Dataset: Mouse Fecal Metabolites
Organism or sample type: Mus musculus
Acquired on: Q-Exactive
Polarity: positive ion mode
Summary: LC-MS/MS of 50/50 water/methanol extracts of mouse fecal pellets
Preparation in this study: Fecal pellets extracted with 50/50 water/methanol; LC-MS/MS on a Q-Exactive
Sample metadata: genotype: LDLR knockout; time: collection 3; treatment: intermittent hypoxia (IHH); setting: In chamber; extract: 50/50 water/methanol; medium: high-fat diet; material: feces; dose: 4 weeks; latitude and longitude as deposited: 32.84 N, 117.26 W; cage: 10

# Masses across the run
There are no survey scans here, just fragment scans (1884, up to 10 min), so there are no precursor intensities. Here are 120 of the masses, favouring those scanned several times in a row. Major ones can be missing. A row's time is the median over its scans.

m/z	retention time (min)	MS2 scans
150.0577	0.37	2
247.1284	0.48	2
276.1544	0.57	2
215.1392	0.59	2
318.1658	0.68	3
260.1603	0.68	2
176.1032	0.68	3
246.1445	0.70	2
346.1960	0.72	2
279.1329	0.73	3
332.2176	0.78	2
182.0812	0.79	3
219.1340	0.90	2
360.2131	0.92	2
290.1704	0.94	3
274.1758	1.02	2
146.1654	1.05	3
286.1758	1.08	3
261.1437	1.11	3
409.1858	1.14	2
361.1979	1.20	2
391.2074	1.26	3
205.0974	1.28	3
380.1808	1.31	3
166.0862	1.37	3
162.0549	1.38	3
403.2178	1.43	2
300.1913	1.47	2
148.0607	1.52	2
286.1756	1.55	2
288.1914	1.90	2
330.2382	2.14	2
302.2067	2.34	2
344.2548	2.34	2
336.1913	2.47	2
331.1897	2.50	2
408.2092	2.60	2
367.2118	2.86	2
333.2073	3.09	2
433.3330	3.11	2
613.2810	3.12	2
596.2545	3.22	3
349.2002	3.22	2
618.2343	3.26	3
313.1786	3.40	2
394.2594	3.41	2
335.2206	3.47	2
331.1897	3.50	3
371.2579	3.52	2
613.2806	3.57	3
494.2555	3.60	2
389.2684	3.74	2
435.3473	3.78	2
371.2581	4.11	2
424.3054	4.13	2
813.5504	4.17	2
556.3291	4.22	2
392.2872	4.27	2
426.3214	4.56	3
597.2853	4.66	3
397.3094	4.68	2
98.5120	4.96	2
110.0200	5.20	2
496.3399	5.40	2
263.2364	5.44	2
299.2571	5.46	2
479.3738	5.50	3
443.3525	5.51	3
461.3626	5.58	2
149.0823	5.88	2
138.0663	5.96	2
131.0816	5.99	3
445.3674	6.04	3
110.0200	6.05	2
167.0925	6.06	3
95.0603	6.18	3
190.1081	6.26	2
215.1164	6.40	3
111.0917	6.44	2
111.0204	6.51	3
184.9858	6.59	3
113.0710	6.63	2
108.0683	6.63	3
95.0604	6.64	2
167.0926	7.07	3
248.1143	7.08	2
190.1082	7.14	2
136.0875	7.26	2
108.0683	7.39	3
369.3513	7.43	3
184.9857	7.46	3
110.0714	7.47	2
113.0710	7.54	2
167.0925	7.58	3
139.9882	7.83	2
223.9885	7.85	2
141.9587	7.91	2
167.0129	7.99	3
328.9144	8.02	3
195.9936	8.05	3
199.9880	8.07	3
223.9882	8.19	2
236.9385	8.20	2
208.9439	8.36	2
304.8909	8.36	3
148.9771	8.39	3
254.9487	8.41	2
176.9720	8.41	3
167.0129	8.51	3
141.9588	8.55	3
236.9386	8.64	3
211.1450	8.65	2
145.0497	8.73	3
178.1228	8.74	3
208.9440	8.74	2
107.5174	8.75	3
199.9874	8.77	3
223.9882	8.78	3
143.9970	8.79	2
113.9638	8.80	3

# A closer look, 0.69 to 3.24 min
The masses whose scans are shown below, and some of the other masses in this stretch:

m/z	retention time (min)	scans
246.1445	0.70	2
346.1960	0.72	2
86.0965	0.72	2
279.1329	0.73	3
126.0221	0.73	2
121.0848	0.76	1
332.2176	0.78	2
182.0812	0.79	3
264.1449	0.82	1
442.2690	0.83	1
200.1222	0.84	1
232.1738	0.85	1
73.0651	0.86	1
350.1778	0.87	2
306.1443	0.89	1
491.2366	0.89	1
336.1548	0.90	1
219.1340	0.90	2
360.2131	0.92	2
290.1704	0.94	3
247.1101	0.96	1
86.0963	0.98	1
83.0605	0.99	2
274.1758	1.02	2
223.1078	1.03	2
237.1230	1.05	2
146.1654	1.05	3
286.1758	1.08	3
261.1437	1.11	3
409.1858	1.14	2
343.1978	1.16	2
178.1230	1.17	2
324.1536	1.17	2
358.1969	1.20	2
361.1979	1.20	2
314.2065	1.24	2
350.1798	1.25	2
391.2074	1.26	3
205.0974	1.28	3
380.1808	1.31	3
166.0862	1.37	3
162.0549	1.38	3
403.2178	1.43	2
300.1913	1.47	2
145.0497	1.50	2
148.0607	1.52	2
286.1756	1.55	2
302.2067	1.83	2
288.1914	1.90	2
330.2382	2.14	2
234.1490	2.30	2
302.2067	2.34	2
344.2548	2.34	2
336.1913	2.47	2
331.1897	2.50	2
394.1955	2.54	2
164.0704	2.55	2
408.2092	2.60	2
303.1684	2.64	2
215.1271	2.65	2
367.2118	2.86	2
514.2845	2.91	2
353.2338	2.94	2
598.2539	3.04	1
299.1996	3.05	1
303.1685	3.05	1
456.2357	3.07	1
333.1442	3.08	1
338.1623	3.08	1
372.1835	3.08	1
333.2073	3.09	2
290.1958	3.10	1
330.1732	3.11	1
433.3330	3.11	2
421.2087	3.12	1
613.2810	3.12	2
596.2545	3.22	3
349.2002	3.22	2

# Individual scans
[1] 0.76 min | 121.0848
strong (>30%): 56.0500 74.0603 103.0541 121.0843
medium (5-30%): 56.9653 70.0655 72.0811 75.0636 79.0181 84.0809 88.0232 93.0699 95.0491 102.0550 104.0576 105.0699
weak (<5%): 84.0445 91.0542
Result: Best ion formula, uncertain: C8H10N+. The selected precursor is its M+1 isotope peak.

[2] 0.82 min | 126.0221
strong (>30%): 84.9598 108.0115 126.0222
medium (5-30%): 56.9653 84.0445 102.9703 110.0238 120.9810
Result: Composition C2H8NO3S+; not identified further. Some main peaks are unassigned, so the spectrum may be mixed.

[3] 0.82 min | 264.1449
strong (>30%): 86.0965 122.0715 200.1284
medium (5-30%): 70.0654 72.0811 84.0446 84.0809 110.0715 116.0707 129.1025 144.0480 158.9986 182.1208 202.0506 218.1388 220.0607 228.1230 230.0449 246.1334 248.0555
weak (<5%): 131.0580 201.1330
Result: Best ion formula, uncertain: C11H22NO6+.
Peaks: 246.1334: C11H20NO5+ (loss of H2O) | 228.1230: C11H18NO4+ (loss of 2 H2O) | 218.1388: C10H20NO4+ (loss of CH2O2) | 200.1284: C10H18NO3+ (loss of CH2O2 + H2O) | 122.0715: C8H10O+• | 116.0707: C5H10NO2+ | 86.0965: C5H12N+ | 84.0809: C5H10N+ | 84.0446: C4H6NO+ | 72.0811: C4H10N+ | 70.0654: C4H8N+

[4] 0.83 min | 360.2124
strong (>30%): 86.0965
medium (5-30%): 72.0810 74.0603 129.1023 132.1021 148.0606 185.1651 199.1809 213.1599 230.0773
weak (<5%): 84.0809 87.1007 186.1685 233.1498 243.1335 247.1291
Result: [M+H]+ of C16H29N3O6; a weak lead is Leu-Val-Glu, CC(C)CC(N)C(=O)NC(C(=O)NC(CCC(=O)O)C(=O)O)C(C)C or something close to it. Likely class: Polypeptides.
Possible structures for C16H29N3O6 [M+H]+ (probability): Leu-Val-Glu, CC(C)CC(N)C(=O)NC(C(=O)NC(CCC(=O)O)C(=O)O)C(C)C 0.08 | Val-Leu-Glu, CC(C)CC(NC(=O)C(N)C(C)C)C(=O)NC(CCC(=O)O)C(=O)O 0.06 | something else 0.86
Peaks: 247.1291: C10H19N2O5+ | 243.1335: C11H19N2O4+ | 233.1498: C10H21N2O4+ | 230.0773: C8H12N3O5+ | 213.1599: C11H21N2O2+ | 199.1809: C11H23N2O+ | 185.1651: C10H21N2O+ | 148.0606: C5H10NO4+ | 132.1021: C6H14NO2+ | 129.1023: C6H13N2O+ | 86.0965: C5H12N+ | 84.0809: C5H10N+ | 74.0603: C3H8NO+ | 72.0810: C4H10N+

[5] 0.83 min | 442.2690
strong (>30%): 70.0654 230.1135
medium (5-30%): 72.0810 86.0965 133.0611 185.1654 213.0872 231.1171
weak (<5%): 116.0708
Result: Best ion formula, uncertain: C20H36N5O6+. This scan alone may not settle the call.
Peaks: 230.1135: C9H16N3O4+ | 213.0872: C9H13N2O4+ | 185.1654: C10H21N2O+ | 133.0611: C4H9N2O3+ | 116.0708: C5H10NO2+ | 86.0965: C5H12N+ | 72.0810: C4H10N+ | 70.0654: C4H8N+

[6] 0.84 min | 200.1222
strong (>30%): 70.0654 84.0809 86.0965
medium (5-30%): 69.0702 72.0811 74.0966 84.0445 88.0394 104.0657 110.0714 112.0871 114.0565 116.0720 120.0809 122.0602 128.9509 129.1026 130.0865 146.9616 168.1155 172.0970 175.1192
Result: Fragments with one fitting formula: 86.0965 C5H12N+, 84.0809 C5H10N+, 74.0966 C4H12N+, 72.0811 C4H10N+, 70.0654 C4H8N+, 69.0702 C5H9+. Possible markers: 86.0965 (leucine or isoleucine immonium), 84.0809 (lysine or pipecolate immonium), 70.0654 (proline immonium).

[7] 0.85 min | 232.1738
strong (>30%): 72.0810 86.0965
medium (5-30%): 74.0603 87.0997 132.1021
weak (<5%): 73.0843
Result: [M+H]+ of C11H22N2O3; a weak lead is ValylIsoleucine, CCC(C)C(NC(=O)C(N)C(C)C)C(=O)O or something close to it. Likely class: Carboxylic acids and derivatives. The selected precursor is its M+1 isotope peak.

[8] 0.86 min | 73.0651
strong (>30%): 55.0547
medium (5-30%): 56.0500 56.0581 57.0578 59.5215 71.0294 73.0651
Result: C4H9O+; most likely C4H8O as [M+H]+. No structure assigned. Likely class: Organooxygen compounds.
Possible structures for C4H8O [M+H]+ (probability): 2-methylpropanal, CC(C)C=O 0.39 | Butanone, CCC(C)=O 0.11 | something else 0.50
Peaks: 73.0651: precursor | 55.0547: C4H7+ (loss of H2O)

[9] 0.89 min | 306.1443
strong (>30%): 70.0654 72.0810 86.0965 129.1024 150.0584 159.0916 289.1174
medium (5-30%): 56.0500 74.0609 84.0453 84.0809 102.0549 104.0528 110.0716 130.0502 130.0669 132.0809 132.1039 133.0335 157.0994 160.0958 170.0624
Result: [M+H]+ of C15H19N3O4; a weak lead is tryptophylthreonine, CC(O)C(NC(=O)C(N)Cc1c[nH]c2ccccc12)C(=O)O or something close to it.
Peaks: 289.1174: C15H17N2O4+ (loss of NH3) | 159.0916: C10H11N2+ | 132.0809: C9H10N+ | 130.0502: C5H8NO3+ | 129.1024: C6H13N2O+ | 110.0716: C5H8N3+ | 102.0549: C4H8NO2+ | 86.0965: C5H12N+ | 84.0809: C5H10N+ | 84.0453: C4H6NO+ | 74.0609: C3H8NO+ | 72.0810: C4H10N+ | 70.0654: C4H8N+ | 56.0500: C3H6N+

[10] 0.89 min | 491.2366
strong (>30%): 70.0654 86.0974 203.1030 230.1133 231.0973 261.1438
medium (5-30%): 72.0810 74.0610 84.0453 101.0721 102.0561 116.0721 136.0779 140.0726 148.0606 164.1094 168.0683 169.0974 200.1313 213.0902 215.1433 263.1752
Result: Best ion formula, uncertain: C20H35N4O10+.
Peaks: 263.1752: C15H23N2O2+ | 261.1438: C11H21N2O5+ | 231.0973: C9H15N2O5+ | 230.1133: C9H16N3O4+ | 215.1433: C15H19O+ | 213.0902: C14H13O2+ | 203.1030: C8H15N2O4+ | 200.1313: C13H16N2+• | 169.0974: C8H13N2O2+ | 148.0606: C5H10NO4+ | 102.0561: C4H8NO2+ | 101.0721: C4H9N2O+ | 86.0974: C5H12N+ | 84.0453: C4H6NO+ | 74.0610: C3H8NO+ | 72.0810: C4H10N+ | 70.0654: C4H8N+

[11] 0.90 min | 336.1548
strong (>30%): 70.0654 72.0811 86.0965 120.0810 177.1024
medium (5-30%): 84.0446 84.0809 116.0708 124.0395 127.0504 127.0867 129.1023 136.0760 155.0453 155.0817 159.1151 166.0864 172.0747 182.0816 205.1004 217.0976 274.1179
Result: Tentative formulas, best first: C16H22N3O5+ 0.35. Fragments with one fitting formula: 120.0810 C8H10N+, 116.0708 C5H10NO2+, 86.0965 C5H12N+, 84.0809 C5H10N+, 84.0446 C4H6NO+, 72.0811 C4H10N+, 70.0654 C4H8N+. Possible markers: 120.0810 (phenylalanine immonium), 86.0965 (leucine or isoleucine immonium), 70.0654 (proline immonium).

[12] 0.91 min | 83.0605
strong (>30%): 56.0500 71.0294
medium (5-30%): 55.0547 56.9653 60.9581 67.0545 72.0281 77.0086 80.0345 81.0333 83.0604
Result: Best ion formula, uncertain: C4H7N2+. This spectrum alone may not be enough to confirm it. Some main peaks are unassigned, so the spectrum may be mixed.

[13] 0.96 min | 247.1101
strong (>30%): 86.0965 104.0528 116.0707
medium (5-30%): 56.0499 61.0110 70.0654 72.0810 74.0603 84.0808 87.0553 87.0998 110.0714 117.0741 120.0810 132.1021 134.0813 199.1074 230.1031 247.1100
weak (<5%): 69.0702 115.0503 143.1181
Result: [M+H]+ of C10H18N2O3S; probably Methionylproline, CSCCC(N)C(=O)N1CCCC1C(=O)O or a near isomer. Likely class: Carboxylic acids and derivatives.
Peaks: 247.1100: precursor | 199.1074: C9H15N2O3+ (loss of CH4S) | 143.1181: C7H15N2O+ | 134.0813: C5H12NO3+ | 132.1021: C6H14NO2+ | 120.0810: C8H10N+ | 116.0707: C5H10NO2+ | 115.0503: C4H7N2O2+ | 104.0528: C4H10NS+ | 87.0553: C3H7N2O+ | 86.0965: C5H12N+ | 84.0808: C5H10N+ | 74.0603: C3H8NO+ | 72.0810: C4H10N+ | 70.0654: C4H8N+ | 69.0702: C5H9+ | 61.0110: C2H5S+ | 56.0499: C3H6N+

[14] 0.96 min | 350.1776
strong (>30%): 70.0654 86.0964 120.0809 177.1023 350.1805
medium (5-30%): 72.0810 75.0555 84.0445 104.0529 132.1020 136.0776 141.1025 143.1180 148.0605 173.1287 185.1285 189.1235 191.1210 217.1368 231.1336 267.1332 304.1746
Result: Fragments with one fitting formula: 120.0809 C8H10N+, 86.0964 C5H12N+, 84.0445 C4H6NO+, 75.0555 C2H7N2O+, 72.0810 C4H10N+, 70.0654 C4H8N+. Possible markers: 120.0809 (phenylalanine immonium), 86.0964 (leucine or isoleucine immonium), 70.0654 (proline immonium).

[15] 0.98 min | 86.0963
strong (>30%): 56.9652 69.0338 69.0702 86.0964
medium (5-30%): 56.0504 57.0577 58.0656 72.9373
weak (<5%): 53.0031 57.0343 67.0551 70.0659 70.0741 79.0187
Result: Composition C5H12N+; not identified further. May be an in-source fragment.

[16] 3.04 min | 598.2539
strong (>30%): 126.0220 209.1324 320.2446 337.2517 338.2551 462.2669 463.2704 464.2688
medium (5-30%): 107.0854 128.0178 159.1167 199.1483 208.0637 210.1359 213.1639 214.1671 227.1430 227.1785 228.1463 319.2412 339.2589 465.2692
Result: Fragments with one fitting formula: 159.1167 C12H15+, 107.0854 C8H11+.

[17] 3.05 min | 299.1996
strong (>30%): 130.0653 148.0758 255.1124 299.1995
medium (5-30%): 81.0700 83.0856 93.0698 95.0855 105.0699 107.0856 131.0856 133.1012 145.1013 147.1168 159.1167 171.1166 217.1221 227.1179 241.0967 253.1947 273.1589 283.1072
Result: Best ion formula, uncertain: C20H27O2+. Some main peaks are unassigned, so the spectrum may be mixed.

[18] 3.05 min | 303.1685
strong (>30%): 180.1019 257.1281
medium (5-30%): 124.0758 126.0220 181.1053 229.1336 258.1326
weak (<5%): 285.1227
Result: Best ion formula, uncertain: C17H23N2O3+. This scan alone may not settle the call.
Peaks: 257.1281: C15H17N2O2+ (loss of C2H6O) | 229.1336: C14H17N2O+ (loss of C3H6O2) | 180.1019: C10H14NO2+ | 124.0758: C7H10NO+

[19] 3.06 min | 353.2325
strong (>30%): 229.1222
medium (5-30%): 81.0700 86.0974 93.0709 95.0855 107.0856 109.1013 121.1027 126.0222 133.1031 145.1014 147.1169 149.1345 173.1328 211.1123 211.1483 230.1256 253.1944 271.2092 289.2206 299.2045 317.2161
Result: Composition C20H33O5+; not identified further. This scan alone may not settle the call. Some main peaks are unassigned, so the spectrum may be mixed.

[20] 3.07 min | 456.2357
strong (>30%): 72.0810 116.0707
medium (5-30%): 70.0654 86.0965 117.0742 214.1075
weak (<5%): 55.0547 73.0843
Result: Fragments with one fitting formula: 116.0707 C5H10NO2+, 86.0965 C5H12N+, 72.0810 C4H10N+, 70.0654 C4H8N+. Possible markers: 70.0654 (proline immonium).

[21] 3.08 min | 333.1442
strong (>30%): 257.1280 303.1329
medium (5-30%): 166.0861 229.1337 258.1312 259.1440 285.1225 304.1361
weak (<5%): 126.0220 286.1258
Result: Tentative formulas, best first: C17H21N2O5+ 0.34. Neutral losses: CH2O to 303.1329.

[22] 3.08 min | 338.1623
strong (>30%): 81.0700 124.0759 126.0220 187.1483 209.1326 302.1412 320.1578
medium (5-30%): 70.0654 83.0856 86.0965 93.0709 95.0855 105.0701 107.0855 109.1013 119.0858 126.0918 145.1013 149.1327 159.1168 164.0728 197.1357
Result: C14H28NO6S+; most likely C14H27NO6S as [M+H]+. No structure assigned. This scan alone may not settle the call.
Possible structures for C14H27NO6S [M+H]+ (probability): O=C(O)CCCCCCCCCCC(=O)NCCS(=O)(=O)O (in silico) 0.14 | something else 0.86
Peaks: 302.1412: C14H24NO4S+ (loss of 2 H2O) | 197.1357: C12H21S+ | 164.0728: C6H14NO2S+ | 159.1168: C12H15+ | 149.1327: C11H17+ | 145.1013: C11H13+ | 126.0918: C7H12NO+ | 126.0220: C2H8NO3S+ | 124.0759: C7H10NO+ | 119.0858: C9H11+ | 109.1013: C8H13+ | 107.0855: C8H11+ | 105.0701: C8H9+ | 95.0855: C7H11+ | 93.0709: C7H9+ | 86.0965: C5H12N+ | 83.0856: C6H11+ | 81.0700: C6H9+ | 70.0654: C4H8N+

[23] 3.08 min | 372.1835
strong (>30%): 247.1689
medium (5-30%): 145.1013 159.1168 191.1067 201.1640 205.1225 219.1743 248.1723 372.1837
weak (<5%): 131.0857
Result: Best ion formula, uncertain: C18H30NO5S+.
Peaks: 372.1837: precursor | 247.1689: C16H23O2+ | 219.1743: C15H23O+ | 205.1225: C13H17O2+ | 201.1640: C15H21+ | 191.1067: C12H15O2+ | 159.1168: C12H15+ | 145.1013: C11H13+ | 131.0857: C10H11+

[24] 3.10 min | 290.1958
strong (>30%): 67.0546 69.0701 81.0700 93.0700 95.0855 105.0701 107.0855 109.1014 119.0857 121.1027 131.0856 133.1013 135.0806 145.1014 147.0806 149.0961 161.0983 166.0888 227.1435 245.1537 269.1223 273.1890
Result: C14H28NO5+; most likely C14H24O5 as [M+NH4]+. No structure assigned. This scan alone may not settle the call.
Peaks: 149.0961: C10H13O+ | 147.0806: C10H11O+ | 145.1014: C11H13+ | 135.0806: C9H11O+ | 133.1013: C10H13+ | 131.0856: C10H11+ | 119.0857: C9H11+ | 109.1014: C8H13+ | 107.0855: C8H11+ | 105.0701: C8H9+ | 95.0855: C7H11+ | 93.0700: C7H9+ | 81.0700: C6H9+ | 69.0701: C5H9+ | 67.0546: C5H7+

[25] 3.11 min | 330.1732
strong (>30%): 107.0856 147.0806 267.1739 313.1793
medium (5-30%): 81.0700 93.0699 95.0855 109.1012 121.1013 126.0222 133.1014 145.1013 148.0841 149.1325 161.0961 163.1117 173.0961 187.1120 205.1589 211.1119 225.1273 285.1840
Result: Best ion formula, uncertain: C16H28NO4S+. This scan alone may not settle the call.
Peaks: 225.1273: C16H17O+ | 211.1119: C15H15O+ | 205.1589: C14H21O+ | 187.1120: C13H15O+ | 173.0961: C12H13O+ | 163.1117: C11H15O+ | 161.0961: C11H13O+ | 149.1325: C11H17+ | 147.0806: C10H11O+ | 145.1013: C11H13+ | 133.1014: C10H13+ | 126.0222: C2H8NO3S+ | 121.1013: C9H13+ | 109.1012: C8H13+ | 107.0856: C8H11+ | 95.0855: C7H11+ | 93.0699: C7H9+ | 81.0700: C6H9+

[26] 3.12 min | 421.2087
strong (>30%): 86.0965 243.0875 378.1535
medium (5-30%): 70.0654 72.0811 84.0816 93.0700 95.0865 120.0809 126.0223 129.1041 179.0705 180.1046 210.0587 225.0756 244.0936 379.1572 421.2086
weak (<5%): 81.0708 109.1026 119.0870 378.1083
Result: Fragments with one fitting formula: 120.0809 C8H10N+, 95.0865 C7H11+, 93.0700 C7H9+, 86.0965 C5H12N+, 84.0816 C5H10N+, 72.0811 C4H10N+, 70.0654 C4H8N+. Possible markers: 86.0965 (leucine or isoleucine immonium).

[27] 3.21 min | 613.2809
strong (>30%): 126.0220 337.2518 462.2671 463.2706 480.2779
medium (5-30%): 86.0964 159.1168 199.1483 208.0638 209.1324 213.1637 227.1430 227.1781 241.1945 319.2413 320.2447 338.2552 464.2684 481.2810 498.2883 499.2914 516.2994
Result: [M+NH4]+ of C26H45NO10S2; a weak lead is 3-Sulfocholyltaurine, CC(CCC(=O)NCCS(=O)(=O)O)C1CCC2C3C(O)CC4CC(OS(=O)(=O)O)CCC4(C)C3CC(O)C12C or something close to it. Likely class: Steroids and steroid derivatives.
Possible structures for C26H45NO10S2 [M+NH4]+ (probability): 3-Sulfocholyltaurine, CC(CCC(=O)NCCS(=O)(=O)O)C1CCC2C3C(O)CC4CC(OS(=O)(=O)O)CCC4(C)C3CC(O)C12C 0.28 | CC(CCC(=O)NCCS(=O)(=O)O)C1CCC2C3C(OS(=O)(=O)O)CC4CC(O)CCC4(C)C3CC(O)C12C 0.14 | CC(CCC(=O)NCCS(=O)(=O)O)C1CCC2C3C(O)CC4CC(O)CCC4(C)C3CC(OS(=O)(=O)O)C12C (in silico) 0.03 | something else 0.55
Peaks: 516.2994: C26H46NO7S+ (loss of H3NO3S) | 498.2883: C23H48NO6S2+ | 464.2684: C22H42NO7S+ | 241.1945: C18H25+ | 227.1781: C17H23+ | 227.1430: C16H19O+ | 213.1637: C16H21+ | 208.0638: C7H14NO4S+ | 199.1483: C15H19+ | 159.1168: C12H15+ | 126.0220: C2H8NO3S+ | 86.0964: C5H12N+

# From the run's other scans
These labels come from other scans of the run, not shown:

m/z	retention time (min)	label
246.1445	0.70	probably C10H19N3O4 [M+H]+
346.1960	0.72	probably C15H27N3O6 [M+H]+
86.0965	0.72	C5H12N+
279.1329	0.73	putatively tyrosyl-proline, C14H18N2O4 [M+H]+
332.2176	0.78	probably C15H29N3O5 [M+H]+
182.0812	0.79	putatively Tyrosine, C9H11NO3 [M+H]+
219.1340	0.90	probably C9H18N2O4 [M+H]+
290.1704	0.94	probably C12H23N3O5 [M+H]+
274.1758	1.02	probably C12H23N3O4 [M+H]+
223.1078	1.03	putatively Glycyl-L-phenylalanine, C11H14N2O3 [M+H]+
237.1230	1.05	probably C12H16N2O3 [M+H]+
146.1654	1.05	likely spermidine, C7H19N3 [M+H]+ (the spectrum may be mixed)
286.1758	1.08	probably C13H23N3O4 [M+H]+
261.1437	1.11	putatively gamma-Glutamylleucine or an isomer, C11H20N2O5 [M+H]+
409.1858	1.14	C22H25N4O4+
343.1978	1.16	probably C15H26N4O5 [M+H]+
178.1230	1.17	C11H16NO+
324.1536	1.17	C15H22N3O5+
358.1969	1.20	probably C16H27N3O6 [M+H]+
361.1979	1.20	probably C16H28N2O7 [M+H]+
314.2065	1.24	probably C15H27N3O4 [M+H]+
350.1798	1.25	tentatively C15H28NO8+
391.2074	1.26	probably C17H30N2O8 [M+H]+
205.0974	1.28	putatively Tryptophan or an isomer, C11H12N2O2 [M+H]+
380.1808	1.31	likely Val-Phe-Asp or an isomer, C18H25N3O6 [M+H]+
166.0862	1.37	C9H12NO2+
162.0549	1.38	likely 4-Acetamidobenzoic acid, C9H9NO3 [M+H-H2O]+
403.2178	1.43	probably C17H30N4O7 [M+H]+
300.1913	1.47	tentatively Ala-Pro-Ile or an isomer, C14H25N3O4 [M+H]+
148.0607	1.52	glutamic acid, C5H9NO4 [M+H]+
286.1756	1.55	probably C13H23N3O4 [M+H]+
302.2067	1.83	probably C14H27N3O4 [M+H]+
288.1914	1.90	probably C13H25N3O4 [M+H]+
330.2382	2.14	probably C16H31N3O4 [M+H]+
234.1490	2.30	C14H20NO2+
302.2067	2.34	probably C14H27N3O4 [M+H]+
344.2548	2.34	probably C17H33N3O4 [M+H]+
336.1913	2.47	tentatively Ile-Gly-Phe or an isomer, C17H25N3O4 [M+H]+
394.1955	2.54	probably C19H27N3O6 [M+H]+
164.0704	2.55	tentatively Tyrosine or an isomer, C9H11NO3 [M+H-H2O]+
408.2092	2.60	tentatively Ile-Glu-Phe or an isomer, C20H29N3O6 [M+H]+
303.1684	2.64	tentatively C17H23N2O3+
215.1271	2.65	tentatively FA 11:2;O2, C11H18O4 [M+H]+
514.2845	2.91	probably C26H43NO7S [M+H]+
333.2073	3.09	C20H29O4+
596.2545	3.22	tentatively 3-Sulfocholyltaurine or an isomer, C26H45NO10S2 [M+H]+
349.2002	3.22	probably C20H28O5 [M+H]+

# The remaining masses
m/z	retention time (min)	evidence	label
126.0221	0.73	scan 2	probably C2H8NO3S+ (the spectrum may be mixed)
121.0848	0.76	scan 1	perhaps an isotope peak of C8H10N+
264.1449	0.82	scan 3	tentatively C11H22NO6+
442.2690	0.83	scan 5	tentatively C20H36N5O6+
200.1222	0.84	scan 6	unlabelled
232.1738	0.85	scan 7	perhaps an isotope peak of C11H23N2O3+
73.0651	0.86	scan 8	probably C4H8O [M+H]+
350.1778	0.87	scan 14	unlabelled
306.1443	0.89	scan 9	tentatively tryptophylthreonine or an isomer, C15H19N3O4 [M+H]+
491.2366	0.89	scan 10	tentatively C20H35N4O10+
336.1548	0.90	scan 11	unlabelled
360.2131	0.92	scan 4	tentatively Leu-Val-Glu or an isomer, C16H29N3O6 [M+H]+
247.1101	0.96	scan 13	likely Methionylproline or an isomer, C10H18N2O3S [M+H]+
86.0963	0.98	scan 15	probably C5H12N+
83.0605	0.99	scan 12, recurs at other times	tentatively C4H7N2+ (the spectrum may be mixed) (perhaps background, or a peak's tail)
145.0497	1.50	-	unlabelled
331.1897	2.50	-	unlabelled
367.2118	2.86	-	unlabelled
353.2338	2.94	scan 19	probably C20H33O5+ (the spectrum may be mixed)
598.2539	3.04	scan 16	unlabelled
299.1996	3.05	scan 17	tentatively C20H27O2+ (the spectrum may be mixed)
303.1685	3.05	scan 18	tentatively C17H23N2O3+
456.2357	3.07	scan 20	unlabelled
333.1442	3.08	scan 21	unlabelled
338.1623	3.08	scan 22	probably C14H27NO6S [M+H]+
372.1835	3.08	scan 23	tentatively C18H30NO5S+
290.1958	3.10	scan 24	probably C14H24O5 [M+NH4]+
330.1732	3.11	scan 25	tentatively C16H28NO4S+
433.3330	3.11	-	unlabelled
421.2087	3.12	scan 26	unlabelled
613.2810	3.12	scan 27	tentatively 3-Sulfocholyltaurine or an isomer, C26H45NO10S2 [M+NH4]+